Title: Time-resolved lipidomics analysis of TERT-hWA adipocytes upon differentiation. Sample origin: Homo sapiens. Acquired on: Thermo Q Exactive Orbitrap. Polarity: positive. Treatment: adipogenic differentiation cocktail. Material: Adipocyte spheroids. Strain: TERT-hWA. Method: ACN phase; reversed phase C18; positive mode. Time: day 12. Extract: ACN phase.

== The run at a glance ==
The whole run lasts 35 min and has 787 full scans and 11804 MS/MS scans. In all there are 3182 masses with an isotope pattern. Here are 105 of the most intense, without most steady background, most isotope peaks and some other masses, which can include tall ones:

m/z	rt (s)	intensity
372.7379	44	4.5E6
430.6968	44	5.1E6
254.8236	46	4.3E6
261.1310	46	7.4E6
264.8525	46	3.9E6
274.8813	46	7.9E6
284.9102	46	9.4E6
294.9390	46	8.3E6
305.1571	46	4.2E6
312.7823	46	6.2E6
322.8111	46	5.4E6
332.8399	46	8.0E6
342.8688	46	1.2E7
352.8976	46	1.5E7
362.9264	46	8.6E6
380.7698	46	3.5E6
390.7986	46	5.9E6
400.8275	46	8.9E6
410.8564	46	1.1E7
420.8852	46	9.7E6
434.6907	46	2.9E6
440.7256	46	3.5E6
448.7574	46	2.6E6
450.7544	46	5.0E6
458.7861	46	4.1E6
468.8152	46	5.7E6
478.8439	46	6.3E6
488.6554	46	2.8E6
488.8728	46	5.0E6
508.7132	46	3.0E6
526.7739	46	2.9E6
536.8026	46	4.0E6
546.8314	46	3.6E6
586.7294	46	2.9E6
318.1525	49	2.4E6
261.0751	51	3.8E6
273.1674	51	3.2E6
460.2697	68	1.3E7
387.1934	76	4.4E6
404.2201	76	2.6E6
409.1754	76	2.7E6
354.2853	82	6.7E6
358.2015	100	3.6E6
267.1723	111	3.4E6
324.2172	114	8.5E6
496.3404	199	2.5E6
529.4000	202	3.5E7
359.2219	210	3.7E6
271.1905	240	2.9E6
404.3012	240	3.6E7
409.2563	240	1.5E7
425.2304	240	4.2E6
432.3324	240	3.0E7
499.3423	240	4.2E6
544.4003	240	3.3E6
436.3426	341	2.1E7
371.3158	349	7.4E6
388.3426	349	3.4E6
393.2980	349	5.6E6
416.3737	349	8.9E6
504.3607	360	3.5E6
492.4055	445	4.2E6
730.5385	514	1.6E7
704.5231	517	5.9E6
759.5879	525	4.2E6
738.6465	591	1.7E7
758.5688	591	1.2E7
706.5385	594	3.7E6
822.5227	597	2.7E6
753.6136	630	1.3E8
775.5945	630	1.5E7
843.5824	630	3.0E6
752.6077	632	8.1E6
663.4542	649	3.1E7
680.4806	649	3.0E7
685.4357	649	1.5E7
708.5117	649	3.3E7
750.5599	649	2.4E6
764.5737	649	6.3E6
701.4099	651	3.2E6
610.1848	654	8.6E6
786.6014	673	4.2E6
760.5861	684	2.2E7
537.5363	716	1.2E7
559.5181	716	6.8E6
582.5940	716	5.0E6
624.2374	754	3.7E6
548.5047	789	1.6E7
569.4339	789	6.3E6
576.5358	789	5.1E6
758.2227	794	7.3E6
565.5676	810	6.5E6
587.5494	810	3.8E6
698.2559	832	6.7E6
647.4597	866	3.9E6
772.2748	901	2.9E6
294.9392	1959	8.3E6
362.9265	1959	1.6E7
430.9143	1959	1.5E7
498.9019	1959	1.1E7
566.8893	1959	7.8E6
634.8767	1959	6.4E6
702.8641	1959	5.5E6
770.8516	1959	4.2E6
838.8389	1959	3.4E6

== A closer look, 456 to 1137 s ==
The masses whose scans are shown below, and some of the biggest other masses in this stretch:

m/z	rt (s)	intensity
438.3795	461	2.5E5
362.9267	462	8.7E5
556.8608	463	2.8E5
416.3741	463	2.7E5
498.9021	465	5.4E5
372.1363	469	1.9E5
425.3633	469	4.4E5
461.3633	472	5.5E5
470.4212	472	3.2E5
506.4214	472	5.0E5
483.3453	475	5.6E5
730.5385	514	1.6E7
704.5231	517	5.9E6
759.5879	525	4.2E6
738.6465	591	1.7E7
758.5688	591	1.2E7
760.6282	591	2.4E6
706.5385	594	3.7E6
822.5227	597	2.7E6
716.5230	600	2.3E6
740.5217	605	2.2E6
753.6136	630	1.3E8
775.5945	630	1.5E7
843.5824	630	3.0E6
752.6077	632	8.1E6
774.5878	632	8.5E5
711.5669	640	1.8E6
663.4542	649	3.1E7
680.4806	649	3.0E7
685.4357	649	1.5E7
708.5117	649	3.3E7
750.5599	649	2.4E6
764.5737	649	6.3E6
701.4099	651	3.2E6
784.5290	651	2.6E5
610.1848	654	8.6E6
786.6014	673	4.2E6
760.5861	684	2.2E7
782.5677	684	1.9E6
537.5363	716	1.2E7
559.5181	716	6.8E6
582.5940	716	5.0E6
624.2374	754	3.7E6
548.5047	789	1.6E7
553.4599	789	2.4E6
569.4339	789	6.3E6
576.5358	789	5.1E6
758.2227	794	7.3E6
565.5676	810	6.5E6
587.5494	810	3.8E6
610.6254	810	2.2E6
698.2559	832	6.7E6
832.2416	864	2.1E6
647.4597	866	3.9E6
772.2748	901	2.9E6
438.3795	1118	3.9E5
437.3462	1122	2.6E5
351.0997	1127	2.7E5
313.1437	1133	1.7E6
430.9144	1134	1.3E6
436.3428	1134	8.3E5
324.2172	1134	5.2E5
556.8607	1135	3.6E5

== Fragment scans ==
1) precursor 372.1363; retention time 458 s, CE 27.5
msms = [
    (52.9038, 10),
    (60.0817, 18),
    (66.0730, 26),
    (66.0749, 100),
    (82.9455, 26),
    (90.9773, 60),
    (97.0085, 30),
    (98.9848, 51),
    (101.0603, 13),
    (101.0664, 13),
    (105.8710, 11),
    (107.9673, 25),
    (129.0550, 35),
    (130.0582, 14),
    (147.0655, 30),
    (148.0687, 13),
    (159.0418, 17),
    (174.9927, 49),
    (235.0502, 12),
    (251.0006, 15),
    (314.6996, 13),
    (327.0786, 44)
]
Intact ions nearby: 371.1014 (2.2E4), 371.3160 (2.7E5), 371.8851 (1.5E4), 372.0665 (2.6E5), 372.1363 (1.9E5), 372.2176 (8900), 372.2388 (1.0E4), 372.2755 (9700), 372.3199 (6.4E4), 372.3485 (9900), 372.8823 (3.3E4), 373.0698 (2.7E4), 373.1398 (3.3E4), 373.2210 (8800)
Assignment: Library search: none. Formula: undetermined. Neutral losses: C2H7N to 327.0786. Low-mass fragments fit 147.0655 C6H11O4+, 129.0550 C6H9O3+, 101.0603 C5H9O2+. The spectrum may be mixed.

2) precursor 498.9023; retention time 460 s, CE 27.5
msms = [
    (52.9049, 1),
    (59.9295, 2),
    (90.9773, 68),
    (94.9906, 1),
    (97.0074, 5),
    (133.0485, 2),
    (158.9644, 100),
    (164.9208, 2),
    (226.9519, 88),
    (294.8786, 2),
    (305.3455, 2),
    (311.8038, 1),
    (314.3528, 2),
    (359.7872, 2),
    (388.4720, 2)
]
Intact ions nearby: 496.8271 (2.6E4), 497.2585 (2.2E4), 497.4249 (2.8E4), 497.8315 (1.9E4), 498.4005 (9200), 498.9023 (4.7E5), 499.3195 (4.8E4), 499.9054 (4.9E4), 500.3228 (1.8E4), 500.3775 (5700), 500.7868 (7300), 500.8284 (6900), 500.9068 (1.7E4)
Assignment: Reads as salt cluster ion. (p = 0.96)

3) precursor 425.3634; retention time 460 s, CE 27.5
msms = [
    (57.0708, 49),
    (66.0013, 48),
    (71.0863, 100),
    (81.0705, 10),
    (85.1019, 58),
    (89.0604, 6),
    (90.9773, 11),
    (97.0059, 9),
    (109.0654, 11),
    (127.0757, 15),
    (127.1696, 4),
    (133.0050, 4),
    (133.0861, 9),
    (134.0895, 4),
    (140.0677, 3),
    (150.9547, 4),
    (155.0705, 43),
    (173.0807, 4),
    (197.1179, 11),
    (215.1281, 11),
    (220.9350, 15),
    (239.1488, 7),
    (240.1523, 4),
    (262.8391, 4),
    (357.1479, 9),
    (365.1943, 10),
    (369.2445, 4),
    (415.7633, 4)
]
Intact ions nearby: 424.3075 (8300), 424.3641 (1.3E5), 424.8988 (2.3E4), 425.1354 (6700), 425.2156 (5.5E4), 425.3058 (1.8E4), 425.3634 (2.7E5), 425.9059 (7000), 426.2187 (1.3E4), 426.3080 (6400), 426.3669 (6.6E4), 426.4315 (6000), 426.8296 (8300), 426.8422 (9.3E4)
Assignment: [M+H]+ of C26H48O4, probably DINCH, CC(C)CCCCCCOC(=O)C1CCCCC1C(=O)OCCCCCCC(C)C. (p = 0.79). Class: Fatty Acyls.
Peaks:
- 57.0708: C4H9+ (*CC(C)C)
- 71.0863: C5H11+ (*CCC(C)C)
- 81.0705: C6H9+
- 85.1019: C6H13+ (*CCCC(C)C)
- 109.0654: C7H9O+
- 127.0757: C7H11O2+
- 155.0705: C8H11O3+
- 173.0807: C8H13O4+
- 197.1179: C11H17O3+
- 215.1281: C11H19O4+
Chance of each structure for C26H48O4 [M+H]+:
- DINCH, CC(C)CCCCCCOC(=O)C1CCCCC1C(=O)OCCCCCCC(C)C: 79%
- other: 21%

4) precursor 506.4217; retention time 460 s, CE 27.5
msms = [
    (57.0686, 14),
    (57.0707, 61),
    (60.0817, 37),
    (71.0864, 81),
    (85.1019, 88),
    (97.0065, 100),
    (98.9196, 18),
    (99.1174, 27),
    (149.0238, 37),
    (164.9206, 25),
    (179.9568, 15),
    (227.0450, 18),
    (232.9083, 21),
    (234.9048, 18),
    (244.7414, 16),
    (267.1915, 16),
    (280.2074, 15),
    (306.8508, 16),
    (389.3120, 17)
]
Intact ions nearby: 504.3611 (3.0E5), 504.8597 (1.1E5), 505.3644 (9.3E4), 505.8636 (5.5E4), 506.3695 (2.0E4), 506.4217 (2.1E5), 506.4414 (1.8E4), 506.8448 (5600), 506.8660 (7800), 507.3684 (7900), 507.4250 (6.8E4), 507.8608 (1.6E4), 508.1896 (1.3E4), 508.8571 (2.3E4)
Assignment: Composition C31H56NO4+; not identified further. This scan alone may not settle the call. (p = 0.93).
Peaks:
- 57.0707: C4H9+
- 71.0864: C5H11+
- 85.1019: C6H13+
- 99.1174: C7H15+
- 149.0238: C8H5O3+

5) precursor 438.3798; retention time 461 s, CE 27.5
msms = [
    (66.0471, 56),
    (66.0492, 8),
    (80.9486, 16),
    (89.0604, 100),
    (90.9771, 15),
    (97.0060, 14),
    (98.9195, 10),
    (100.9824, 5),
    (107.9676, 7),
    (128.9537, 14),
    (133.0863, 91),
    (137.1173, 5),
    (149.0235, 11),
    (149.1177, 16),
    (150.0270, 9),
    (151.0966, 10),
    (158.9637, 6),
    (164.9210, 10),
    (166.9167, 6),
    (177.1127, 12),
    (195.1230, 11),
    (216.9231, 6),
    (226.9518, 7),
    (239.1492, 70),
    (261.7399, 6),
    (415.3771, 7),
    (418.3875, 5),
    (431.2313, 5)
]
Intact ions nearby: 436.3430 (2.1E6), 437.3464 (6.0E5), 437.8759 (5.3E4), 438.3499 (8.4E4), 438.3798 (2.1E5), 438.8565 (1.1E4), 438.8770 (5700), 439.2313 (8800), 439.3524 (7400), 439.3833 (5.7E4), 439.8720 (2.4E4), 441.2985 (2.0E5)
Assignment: C23H52NO6+; most likely C23H48O6 as [M+NH4]+. No structure assigned. (p = 0.83). Class: Organooxygen compounds.
Peaks:
- 149.1177: C7H17O3+
- 151.0966: C6H15O4+
- 195.1230: C8H19O5+
- 239.1492: C10H23O6+
Chance of each structure for C23H48O6 [M+NH4]+:
- 2-[2-[2-[2-(2-tridecoxyethoxy)ethoxy]ethoxy]ethoxy]ethanol, CCCCCCCCCCCCCOCCOCCOCCOCCOCCO: 20%
- CCCCCCCCCCCC(C)OCCOCCOCCOCCOCCO (in silico): 8%
- other: 72%

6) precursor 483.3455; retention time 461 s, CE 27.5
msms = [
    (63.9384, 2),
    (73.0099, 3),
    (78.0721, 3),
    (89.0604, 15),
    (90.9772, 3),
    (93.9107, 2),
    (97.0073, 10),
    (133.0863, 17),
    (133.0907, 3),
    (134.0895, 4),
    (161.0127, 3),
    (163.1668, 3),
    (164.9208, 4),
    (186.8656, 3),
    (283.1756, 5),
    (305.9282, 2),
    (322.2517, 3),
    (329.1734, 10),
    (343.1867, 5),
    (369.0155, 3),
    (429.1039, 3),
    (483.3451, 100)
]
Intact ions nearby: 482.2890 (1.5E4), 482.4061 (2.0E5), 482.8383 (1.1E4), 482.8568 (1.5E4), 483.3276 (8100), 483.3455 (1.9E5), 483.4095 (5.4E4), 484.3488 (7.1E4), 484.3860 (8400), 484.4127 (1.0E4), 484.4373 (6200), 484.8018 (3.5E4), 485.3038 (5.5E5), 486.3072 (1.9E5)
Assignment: Composition C29H48NaO4+; not identified further. This scan alone may not settle the call.

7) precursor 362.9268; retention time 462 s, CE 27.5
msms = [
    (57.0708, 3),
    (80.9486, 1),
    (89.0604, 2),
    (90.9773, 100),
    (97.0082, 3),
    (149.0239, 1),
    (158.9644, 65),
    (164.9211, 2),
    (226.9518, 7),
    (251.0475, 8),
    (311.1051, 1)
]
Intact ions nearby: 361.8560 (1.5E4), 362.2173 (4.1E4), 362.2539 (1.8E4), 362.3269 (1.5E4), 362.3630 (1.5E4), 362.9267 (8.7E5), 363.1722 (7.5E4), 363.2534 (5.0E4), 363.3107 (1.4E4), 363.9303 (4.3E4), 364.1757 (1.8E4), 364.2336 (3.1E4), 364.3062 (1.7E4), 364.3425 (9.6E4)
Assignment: Reads as salt cluster ion. (p = 0.94)

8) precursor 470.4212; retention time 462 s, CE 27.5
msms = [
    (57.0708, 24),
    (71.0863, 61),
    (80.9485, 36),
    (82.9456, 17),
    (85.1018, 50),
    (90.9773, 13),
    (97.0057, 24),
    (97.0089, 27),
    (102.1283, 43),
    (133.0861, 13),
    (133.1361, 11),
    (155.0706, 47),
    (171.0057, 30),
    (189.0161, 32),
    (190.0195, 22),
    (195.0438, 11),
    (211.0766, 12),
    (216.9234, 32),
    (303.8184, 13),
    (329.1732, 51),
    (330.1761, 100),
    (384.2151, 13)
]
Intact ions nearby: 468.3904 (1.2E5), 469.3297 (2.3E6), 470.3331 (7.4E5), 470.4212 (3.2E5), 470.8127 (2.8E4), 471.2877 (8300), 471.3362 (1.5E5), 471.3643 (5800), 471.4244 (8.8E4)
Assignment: Tentative composition C28H56NO4+. This scan alone may not settle the call. The spectrum may be mixed.

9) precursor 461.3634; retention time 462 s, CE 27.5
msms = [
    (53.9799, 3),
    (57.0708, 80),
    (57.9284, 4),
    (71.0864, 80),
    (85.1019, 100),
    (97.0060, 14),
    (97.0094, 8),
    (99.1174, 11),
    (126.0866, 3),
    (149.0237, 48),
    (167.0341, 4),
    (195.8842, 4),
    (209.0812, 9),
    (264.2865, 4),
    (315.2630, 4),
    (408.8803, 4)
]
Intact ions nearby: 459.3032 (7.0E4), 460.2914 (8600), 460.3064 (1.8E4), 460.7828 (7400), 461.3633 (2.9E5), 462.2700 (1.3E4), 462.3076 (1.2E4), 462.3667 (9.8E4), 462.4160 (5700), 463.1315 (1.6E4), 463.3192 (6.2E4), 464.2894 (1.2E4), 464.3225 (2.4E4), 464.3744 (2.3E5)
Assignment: [M+H]+ of C29H48O4; a weak lead is CC(C)CCCCCCCCOC(=O)c1ccccc1C(=O)OCCCCCCCC(C)C or something close to it. (p = 0.51). Class: Benzene and substituted derivatives.
Peaks:
- 57.0708: C4H9+
- 71.0864: C5H11+
- 85.1019: C6H13+
- 99.1174: C7H15+
- 149.0237: C8H5O3+
- 167.0341: C8H7O4+
- 209.0812: C11H13O4+
Chance of each structure for C29H48O4 [M+H]+:
- CC(C)CCCCCCCCOC(=O)c1ccccc1C(=O)OCCCCCCCC(C)C: 16%
- 1-O-decyl 2-O-undecyl benzene-1,2-dicarboxylate, CCCCCCCCCCCOC(=O)c1ccccc1C(=O)OCCCCCCCCCC: 8%
- CC(C)CCCCCCCCCCOC(=O)c1ccccc1C(=O)OCCCCCC(C)C: 5%
- 1-O-decyl 2-O-(9-methyldecyl) benzene-1,2-dicarboxylate, CCCCCCCCCCOC(=O)c1ccccc1C(=O)OCCCCCCCCC(C)C: 4%
- 2-O-(8-methylnonyl) 1-O-undecyl benzene-1,2-dicarboxylate, CCCCCCCCCCCOC(=O)c1ccccc1C(=O)OCCCCCCCC(C)C: 3%
- other: 64%

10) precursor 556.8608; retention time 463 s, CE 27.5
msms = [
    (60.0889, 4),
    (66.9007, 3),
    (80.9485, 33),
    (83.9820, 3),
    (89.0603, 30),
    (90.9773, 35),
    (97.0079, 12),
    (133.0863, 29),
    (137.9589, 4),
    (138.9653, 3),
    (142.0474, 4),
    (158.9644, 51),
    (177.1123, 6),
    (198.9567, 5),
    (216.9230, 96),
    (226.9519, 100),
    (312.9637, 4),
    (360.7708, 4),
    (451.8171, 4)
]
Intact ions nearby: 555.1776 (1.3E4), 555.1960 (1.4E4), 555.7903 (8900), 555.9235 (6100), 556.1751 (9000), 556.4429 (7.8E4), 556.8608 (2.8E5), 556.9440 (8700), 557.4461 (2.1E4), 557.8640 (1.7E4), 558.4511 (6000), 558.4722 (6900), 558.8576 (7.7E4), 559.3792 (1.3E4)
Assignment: Reads as inorganic or metal-containing ion. (p = 0.80)

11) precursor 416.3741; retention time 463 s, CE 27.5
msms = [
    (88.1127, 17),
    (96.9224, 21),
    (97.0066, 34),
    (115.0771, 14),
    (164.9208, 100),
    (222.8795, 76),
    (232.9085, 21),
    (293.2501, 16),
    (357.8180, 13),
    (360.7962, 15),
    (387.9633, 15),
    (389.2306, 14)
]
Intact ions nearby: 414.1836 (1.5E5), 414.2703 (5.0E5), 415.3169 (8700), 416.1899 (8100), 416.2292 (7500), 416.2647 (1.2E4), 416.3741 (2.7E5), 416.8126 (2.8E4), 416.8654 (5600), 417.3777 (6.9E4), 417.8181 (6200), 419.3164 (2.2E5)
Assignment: Tentative composition C24H50NO4+. This scan alone may not settle the call. Some main peaks are unassigned, so the spectrum may be mixed.

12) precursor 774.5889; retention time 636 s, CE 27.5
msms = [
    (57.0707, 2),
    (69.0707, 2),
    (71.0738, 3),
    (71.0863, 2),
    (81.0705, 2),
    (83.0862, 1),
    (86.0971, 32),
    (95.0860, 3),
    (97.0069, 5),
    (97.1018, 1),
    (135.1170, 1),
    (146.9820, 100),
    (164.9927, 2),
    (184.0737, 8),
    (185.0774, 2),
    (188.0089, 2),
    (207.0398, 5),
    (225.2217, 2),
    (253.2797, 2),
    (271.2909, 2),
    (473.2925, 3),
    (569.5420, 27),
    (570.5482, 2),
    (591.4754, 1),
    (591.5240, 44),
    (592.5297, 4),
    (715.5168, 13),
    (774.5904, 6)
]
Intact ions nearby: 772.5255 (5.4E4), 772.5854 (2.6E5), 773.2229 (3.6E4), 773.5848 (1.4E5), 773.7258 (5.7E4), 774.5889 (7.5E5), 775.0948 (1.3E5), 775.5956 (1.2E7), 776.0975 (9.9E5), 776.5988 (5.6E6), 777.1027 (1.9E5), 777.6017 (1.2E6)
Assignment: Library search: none. Formula: undetermined. Neutral losses: C3H9N to 715.5168. Low-mass fragments fit 86.0971 C5H12N+.

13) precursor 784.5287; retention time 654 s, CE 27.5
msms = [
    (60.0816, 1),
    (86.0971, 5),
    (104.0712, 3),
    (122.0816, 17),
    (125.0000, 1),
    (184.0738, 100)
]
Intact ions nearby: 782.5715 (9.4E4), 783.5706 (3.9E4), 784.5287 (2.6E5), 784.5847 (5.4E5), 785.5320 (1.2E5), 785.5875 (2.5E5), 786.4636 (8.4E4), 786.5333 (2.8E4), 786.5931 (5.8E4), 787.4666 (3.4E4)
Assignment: Likely the lipid PC 33:1 (C41H80NO8P, [M+K]+). This ion alone may not settle the call. (p = 0.82) The spectrum may be mixed.
Peaks:
- 86.0971: C5H12N+
- 122.0816: C4H12NO3+

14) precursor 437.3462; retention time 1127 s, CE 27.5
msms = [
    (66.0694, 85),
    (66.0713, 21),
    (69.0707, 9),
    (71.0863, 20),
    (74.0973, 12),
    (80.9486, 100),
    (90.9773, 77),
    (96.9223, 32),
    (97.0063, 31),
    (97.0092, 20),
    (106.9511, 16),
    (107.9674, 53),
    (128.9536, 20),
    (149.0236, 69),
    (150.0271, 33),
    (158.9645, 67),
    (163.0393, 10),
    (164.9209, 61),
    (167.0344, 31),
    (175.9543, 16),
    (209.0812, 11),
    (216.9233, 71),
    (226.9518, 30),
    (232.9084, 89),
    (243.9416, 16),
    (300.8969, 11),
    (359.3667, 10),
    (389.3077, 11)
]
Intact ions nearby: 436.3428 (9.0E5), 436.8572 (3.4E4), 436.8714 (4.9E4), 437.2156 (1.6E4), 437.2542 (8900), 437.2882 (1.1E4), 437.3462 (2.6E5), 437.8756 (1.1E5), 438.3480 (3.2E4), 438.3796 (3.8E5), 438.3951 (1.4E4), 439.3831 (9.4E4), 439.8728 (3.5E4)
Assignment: Composition C26H46NO4+; not identified further. The selected precursor is its M+1 isotope peak.

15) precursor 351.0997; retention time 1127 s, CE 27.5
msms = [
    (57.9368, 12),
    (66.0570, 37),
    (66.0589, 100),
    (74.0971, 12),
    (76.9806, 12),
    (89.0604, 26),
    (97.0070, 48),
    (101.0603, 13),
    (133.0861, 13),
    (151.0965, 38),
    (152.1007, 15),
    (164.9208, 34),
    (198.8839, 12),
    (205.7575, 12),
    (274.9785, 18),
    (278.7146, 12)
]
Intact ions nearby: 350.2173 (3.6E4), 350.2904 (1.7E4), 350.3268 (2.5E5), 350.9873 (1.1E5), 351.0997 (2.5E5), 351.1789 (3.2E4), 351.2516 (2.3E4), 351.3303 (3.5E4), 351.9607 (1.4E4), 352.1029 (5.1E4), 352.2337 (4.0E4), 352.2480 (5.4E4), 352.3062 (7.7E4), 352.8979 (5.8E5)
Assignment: Composition C19H20KO4+; not identified further. This ion alone may not settle the call. Some main peaks are unassigned, so the spectrum may be mixed.

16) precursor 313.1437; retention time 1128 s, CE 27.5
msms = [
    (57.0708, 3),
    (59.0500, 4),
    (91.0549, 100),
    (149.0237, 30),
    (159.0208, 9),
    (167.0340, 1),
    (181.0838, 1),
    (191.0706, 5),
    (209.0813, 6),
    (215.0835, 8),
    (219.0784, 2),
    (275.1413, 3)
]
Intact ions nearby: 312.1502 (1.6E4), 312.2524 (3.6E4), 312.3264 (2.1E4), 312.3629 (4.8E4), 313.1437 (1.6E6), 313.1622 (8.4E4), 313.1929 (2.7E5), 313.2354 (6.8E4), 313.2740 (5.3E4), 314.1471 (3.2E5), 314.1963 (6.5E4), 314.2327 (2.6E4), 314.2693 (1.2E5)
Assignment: Likely Benzyl butyl phthalate, CCCCOC(=O)c1ccccc1C(=O)OCc1ccccc1 or a close isomer (C19H20O4, [M+H]+). (p = 0.83). Class: Benzene and substituted derivatives.
Peaks:
- 91.0549: C7H7+
- 149.0237: C8H5O3+
- 191.0706: C11H11O3+
- 209.0813: C11H13O4+

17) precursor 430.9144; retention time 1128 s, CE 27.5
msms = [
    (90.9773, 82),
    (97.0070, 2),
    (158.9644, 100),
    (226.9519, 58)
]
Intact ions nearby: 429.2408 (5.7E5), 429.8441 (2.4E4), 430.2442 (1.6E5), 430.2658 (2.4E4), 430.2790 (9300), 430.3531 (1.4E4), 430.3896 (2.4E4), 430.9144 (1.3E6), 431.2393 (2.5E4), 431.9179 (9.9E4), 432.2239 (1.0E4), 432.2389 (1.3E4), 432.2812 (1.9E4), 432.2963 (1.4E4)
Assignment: Reads as salt cluster ion. (p = 0.84)

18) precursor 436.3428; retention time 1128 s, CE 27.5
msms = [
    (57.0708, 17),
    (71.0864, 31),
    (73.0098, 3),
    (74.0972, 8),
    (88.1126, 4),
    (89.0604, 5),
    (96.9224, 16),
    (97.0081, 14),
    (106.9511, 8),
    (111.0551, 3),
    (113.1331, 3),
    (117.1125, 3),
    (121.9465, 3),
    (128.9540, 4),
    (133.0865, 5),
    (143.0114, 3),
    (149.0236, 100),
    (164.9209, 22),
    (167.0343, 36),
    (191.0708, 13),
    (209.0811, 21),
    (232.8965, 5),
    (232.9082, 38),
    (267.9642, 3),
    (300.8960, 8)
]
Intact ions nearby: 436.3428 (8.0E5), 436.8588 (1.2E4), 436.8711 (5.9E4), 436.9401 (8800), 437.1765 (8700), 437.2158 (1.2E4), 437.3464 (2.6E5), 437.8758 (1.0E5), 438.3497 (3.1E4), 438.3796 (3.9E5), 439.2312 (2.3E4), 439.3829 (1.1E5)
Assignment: [M+NH4]+ of C26H42O4; a weak lead is Diisononyl phthalate, CC(C)CCCCCCOC(=O)c1ccccc1C(=O)OCCCCCCC(C)C or something close to it. (p = 0.67). Class: Benzene and substituted derivatives.
Peaks:
- 57.0708: C4H9+
- 71.0864: C5H11+
- 149.0236: C8H5O3+
- 167.0343: C8H7O4+
- 191.0708: C11H11O3+
- 209.0811: C11H13O4+
Chance of each structure for C26H42O4 [M+NH4]+:
- Diisononyl phthalate, CC(C)CCCCCCOC(=O)c1ccccc1C(=O)OCCCCCCC(C)C: 27%
- 3-O-pentadecyl 1-O-propyl benzene-1,3-dicarboxylate, CCCCCCCCCCCCCCCOC(=O)c1cccc(C(=O)OCCC)c1: 3%
- Dinonyl phthalate, CCCCCCCCCOC(=O)c1ccccc1C(=O)OCCCCCCCCC: 3%
- Octyl decyl phthalate, CCCCCCCCCCOC(=O)c1ccccc1C(=O)OCCCCCCCC: 3%
- other: 64%

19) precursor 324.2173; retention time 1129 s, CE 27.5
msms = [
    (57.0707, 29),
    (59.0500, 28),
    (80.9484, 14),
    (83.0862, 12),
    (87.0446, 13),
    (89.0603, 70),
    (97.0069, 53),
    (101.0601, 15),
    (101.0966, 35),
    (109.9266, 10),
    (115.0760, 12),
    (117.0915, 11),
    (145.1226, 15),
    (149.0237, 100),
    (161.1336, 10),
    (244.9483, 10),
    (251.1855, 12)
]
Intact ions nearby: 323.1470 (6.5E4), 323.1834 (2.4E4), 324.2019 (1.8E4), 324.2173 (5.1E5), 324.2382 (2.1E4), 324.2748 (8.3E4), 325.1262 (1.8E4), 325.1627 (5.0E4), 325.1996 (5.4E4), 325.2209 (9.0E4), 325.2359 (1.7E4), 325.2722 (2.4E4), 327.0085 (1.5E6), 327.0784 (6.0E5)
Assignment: [M+NH4]+ of C18H26O4; a weak lead is Dipentyl phthalate, CCCCCOC(=O)c1ccccc1C(=O)OCCCCC or something close to it. (p = 0.57).
Peaks:
- 57.0707: C4H9+
- 59.0500: C3H7O+
- 83.0862: C6H11+
- 87.0446: C4H7O2+
- 101.0601: C5H9O2+
- 101.0966: C6H13O+
- 115.0760: C6H11O2+
- 117.0915: C6H13O2+
- 145.1226: C8H17O2+
- 149.0237: C8H5O3+
- 161.1336: C12H17+

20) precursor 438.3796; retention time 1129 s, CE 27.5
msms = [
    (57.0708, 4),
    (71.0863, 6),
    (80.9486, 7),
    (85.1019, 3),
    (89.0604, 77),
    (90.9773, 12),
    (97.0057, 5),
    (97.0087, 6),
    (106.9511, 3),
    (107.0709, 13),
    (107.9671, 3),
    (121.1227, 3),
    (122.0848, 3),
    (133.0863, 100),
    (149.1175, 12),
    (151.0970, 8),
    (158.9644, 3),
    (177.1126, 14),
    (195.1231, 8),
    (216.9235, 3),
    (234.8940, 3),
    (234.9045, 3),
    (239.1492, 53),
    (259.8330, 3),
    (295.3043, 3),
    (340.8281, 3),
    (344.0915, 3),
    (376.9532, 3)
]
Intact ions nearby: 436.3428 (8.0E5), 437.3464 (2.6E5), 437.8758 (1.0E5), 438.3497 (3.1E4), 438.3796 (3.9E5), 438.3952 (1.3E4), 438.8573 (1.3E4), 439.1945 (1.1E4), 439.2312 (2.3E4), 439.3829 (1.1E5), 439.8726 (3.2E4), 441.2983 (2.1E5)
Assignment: C23H52NO6+; most likely C23H48O6 as [M+NH4]+. No structure assigned. (p = 0.87). Class: Organooxygen compounds.
Peaks:
- 71.0863: C5H11+
- 107.0709: C4H11O3+
- 149.1175: C7H17O3+
- 151.0970: C6H15O4+
- 195.1231: C8H19O5+
- 239.1492: C10H23O6+
Chance of each structure for C23H48O6 [M+NH4]+:
- 2-[2-[2-[2-(2-tridecoxyethoxy)ethoxy]ethoxy]ethoxy]ethanol, CCCCCCCCCCCCCOCCOCCOCCOCCOCCO: 13%
- CCCCCCCCCCCC(C)OCCOCCOCCOCCOCCO (in silico): 8%
- CCCCCCCC(CCCCC)OCCOCCOCCOCCOCCO: 3%
- other: 76%

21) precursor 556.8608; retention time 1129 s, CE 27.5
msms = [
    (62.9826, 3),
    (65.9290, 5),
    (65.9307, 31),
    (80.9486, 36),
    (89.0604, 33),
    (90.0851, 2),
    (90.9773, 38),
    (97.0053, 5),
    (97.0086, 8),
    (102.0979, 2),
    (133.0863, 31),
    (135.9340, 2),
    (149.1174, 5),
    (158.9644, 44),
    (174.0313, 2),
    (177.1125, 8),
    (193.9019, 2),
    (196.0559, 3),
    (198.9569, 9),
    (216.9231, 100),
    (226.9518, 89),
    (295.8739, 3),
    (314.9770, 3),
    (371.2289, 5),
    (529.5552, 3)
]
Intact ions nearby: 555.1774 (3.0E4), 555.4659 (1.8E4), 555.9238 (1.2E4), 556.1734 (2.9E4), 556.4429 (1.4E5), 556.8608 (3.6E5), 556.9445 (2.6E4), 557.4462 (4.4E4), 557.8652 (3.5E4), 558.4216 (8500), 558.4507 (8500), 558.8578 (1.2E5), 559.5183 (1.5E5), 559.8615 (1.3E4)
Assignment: Reads as inorganic or metal-containing ion. (p = 0.80)

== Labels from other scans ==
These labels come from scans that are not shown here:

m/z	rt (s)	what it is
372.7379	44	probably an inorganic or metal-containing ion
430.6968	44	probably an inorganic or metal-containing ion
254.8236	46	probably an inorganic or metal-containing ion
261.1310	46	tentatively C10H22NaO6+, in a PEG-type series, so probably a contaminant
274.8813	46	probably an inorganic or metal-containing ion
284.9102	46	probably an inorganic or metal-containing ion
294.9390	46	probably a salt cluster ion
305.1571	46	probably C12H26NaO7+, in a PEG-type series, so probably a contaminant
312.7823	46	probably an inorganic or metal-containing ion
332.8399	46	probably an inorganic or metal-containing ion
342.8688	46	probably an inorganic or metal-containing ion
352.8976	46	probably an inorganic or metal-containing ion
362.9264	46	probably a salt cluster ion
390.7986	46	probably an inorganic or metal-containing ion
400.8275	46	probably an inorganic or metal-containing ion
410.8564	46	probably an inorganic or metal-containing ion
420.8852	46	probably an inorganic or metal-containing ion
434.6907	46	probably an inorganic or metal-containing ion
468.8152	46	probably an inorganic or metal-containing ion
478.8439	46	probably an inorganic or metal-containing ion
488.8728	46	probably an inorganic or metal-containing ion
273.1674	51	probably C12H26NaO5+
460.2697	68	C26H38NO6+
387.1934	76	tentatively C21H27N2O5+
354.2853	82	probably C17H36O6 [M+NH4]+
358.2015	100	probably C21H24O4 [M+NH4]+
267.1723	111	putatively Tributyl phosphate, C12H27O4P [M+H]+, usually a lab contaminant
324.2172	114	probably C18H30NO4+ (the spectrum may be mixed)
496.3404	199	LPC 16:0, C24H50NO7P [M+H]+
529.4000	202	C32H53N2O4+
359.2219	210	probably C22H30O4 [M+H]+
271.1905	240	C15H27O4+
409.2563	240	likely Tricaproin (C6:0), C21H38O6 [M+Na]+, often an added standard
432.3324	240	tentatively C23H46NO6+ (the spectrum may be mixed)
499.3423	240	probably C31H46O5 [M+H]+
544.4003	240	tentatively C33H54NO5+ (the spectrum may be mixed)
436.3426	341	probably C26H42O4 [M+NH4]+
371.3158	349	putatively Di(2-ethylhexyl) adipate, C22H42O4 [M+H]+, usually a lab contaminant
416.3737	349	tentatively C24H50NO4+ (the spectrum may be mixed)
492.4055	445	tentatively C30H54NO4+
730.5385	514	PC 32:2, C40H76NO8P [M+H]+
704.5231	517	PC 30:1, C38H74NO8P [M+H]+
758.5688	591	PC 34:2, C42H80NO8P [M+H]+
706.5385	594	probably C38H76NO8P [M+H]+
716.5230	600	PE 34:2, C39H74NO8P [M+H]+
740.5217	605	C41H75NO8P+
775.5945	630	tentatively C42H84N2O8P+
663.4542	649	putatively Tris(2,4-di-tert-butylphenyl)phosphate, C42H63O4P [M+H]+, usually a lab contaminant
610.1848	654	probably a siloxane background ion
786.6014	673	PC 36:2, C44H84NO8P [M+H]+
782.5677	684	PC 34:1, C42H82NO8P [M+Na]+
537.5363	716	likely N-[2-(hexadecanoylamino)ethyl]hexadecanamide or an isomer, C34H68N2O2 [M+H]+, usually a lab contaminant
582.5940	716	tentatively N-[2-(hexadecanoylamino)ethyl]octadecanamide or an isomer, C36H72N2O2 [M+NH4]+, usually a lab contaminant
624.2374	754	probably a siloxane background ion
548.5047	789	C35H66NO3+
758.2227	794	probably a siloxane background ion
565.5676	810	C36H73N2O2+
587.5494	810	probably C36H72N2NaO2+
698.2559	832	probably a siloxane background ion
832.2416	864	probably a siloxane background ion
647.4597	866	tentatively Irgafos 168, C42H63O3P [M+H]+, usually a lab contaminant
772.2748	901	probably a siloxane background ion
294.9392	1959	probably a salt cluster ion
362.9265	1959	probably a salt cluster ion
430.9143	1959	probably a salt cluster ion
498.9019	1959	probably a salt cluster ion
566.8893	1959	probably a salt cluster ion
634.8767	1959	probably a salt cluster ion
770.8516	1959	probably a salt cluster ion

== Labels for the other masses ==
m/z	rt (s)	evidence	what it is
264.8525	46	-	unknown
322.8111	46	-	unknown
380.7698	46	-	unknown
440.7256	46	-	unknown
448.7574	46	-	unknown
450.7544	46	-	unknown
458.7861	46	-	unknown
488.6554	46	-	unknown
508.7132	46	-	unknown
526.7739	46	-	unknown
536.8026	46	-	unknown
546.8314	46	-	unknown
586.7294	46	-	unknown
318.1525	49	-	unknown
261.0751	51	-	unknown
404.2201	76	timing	probably [M+NH4]+ of the molecule that gives 387.1934 (tentatively C21H26N2O5)
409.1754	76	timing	probably [M+Na]+ of the molecule that gives 387.1934 (tentatively C21H26N2O5)
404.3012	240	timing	probably [M+NH4]+ of the molecule that gives 409.2563 (likely Tricaproin (C6:0)), often an added standard
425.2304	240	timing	probably [M+K]+ of the molecule that gives 409.2563 (likely Tricaproin (C6:0)), often an added standard
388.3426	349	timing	probably [M+NH4]+ of the molecule that gives 371.3158 (putatively Di(2-ethylhexyl) adipate), usually a lab contaminant
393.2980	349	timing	probably [M+Na]+ of the molecule that gives 371.3158 (putatively Di(2-ethylhexyl) adipate), usually a lab contaminant
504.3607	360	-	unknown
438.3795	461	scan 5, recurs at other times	probably C23H48O6 [M+NH4]+ (perhaps background, or a peak's tail)
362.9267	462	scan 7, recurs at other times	probably a salt cluster ion (perhaps background, or a peak's tail)
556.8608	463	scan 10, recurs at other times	probably an inorganic or metal-containing ion (perhaps background, or a peak's tail)
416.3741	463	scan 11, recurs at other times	tentatively C24H50NO4+ (the spectrum may be mixed) (perhaps background, or a peak's tail)
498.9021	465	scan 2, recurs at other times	probably a salt cluster ion (perhaps background, or a peak's tail)
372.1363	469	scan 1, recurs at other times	unknown (perhaps background, or a peak's tail)
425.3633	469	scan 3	likely DINCH, C26H48O4 [M+H]+, usually a lab contaminant
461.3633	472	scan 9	tentatively CC(C)CCCCCCCCOC(=O)c1ccccc1C(=O)OCCCCCCCC(C)C or an isomer, C29H48O4 [M+H]+, usually a lab contaminant
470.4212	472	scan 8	tentatively C28H56NO4+ (the spectrum may be mixed)
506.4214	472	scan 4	probably C31H56NO4+
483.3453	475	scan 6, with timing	probably [M+Na]+ of the molecule that gives 461.3633 (C29H48O4), usually a lab contaminant
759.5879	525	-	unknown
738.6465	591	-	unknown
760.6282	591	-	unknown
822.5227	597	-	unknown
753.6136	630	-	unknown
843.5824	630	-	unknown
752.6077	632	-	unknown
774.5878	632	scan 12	unknown
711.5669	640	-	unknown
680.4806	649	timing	probably [M+NH4]+ of the molecule that gives 663.4542 (putatively Tris(2,4-di-tert-butylphenyl)phosphate), usually a lab contaminant
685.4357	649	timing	probably [M+Na]+ of the molecule that gives 663.4542 (putatively Tris(2,4-di-tert-butylphenyl)phosphate), usually a lab contaminant
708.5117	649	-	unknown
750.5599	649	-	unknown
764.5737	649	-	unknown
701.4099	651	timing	probably [M+K]+ of the molecule that gives 663.4542 (putatively Tris(2,4-di-tert-butylphenyl)phosphate), usually a lab contaminant
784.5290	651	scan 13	likely PC 33:1, C41H80NO8P [M+K]+ (the spectrum may be mixed)
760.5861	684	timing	probably [M+H]+ of the molecule that gives 782.5677 (PC 34:1)
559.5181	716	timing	probably [M+Na]+ of the molecule that gives 537.5363 (likely N-[2-(hexadecanoylamino)ethyl]hexadecanamide or an isomer), usually a lab contaminant
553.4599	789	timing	probably [M+Na]+ of the molecule that gives 548.5047 (C35H62O3)
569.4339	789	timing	probably [M+K]+ of the molecule that gives 548.5047 (C35H62O3)
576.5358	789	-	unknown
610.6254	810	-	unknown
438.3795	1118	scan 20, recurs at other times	probably C23H48O6 [M+NH4]+ (perhaps background, or a peak's tail)
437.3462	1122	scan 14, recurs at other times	perhaps an isotope peak of C26H46NO4+ (perhaps background, or a peak's tail)
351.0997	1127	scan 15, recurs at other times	probably C19H20KO4+ (the spectrum may be mixed) (perhaps background, or a peak's tail)
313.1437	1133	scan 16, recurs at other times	likely Benzyl butyl phthalate or an isomer, C19H20O4 [M+H]+, usually a lab contaminant (perhaps background, or a peak's tail)
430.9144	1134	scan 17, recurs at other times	probably a salt cluster ion (perhaps background, or a peak's tail)
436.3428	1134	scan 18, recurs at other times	tentatively Diisononyl phthalate or an isomer, C26H42O4 [M+NH4]+, usually a lab contaminant (perhaps background, or a peak's tail)
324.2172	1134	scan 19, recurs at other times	tentatively Dipentyl phthalate or an isomer, C18H26O4 [M+NH4]+, usually a lab contaminant (perhaps background, or a peak's tail)
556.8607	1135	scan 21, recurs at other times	probably an inorganic or metal-containing ion (perhaps background, or a peak's tail)
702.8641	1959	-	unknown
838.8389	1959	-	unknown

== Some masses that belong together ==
- At 76 s, 3 masses probably come from one molecule, C21H26N2O5: 387.1934 [M+H]+, 409.1754 [M+Na]+ and 404.2201 [M+NH4]+.
- At 240 s, 3 masses probably come from one molecule, likely Tricaproin (C6:0) (C21H38O6), often an added standard: 409.2563 [M+Na]+, 404.3012 [M+NH4]+ and 425.2304 [M+K]+.
- At 349 s, 3 masses probably come from one molecule, putatively Di(2-ethylhexyl) adipate (C22H42O4), usually a lab contaminant: 371.3158 [M+H]+, 393.2980 [M+Na]+ and 388.3426 [M+NH4]+.
- At 472 s, 2 masses probably come from one molecule, tentatively CC(C)CCCCCCCCOC(=O)c1ccccc1C(=O)OCCCCCCCC(C)C or an isomer (C29H48O4), usually a lab contaminant: 461.3633 [M+H]+ and 483.3453 [M+Na]+.
- At 649 s, 4 masses probably come from one molecule, putatively Tris(2,4-di-tert-butylphenyl)phosphate (C42H63O4P), usually a lab contaminant: 663.4542 [M+H]+, 685.4357 [M+Na]+, 680.4806 [M+NH4]+ and 701.4099 [M+K]+.
- At 684 s, 2 masses probably come from one molecule, PC 34:1 (C42H82NO8P): 782.5677 [M+Na]+ and 760.5861 [M+H]+.
- At 716 s, 2 masses probably come from one molecule, likely N-[2-(hexadecanoylamino)ethyl]hexadecanamide or an isomer (C34H68N2O2), usually a lab contaminant: 537.5363 [M+H]+ and 559.5181 [M+Na]+.
- At 789 s, 3 masses probably come from one molecule, C35H62O3: 548.5047 [M+NH4]+, 553.4599 [M+Na]+ and 569.4339 [M+K]+.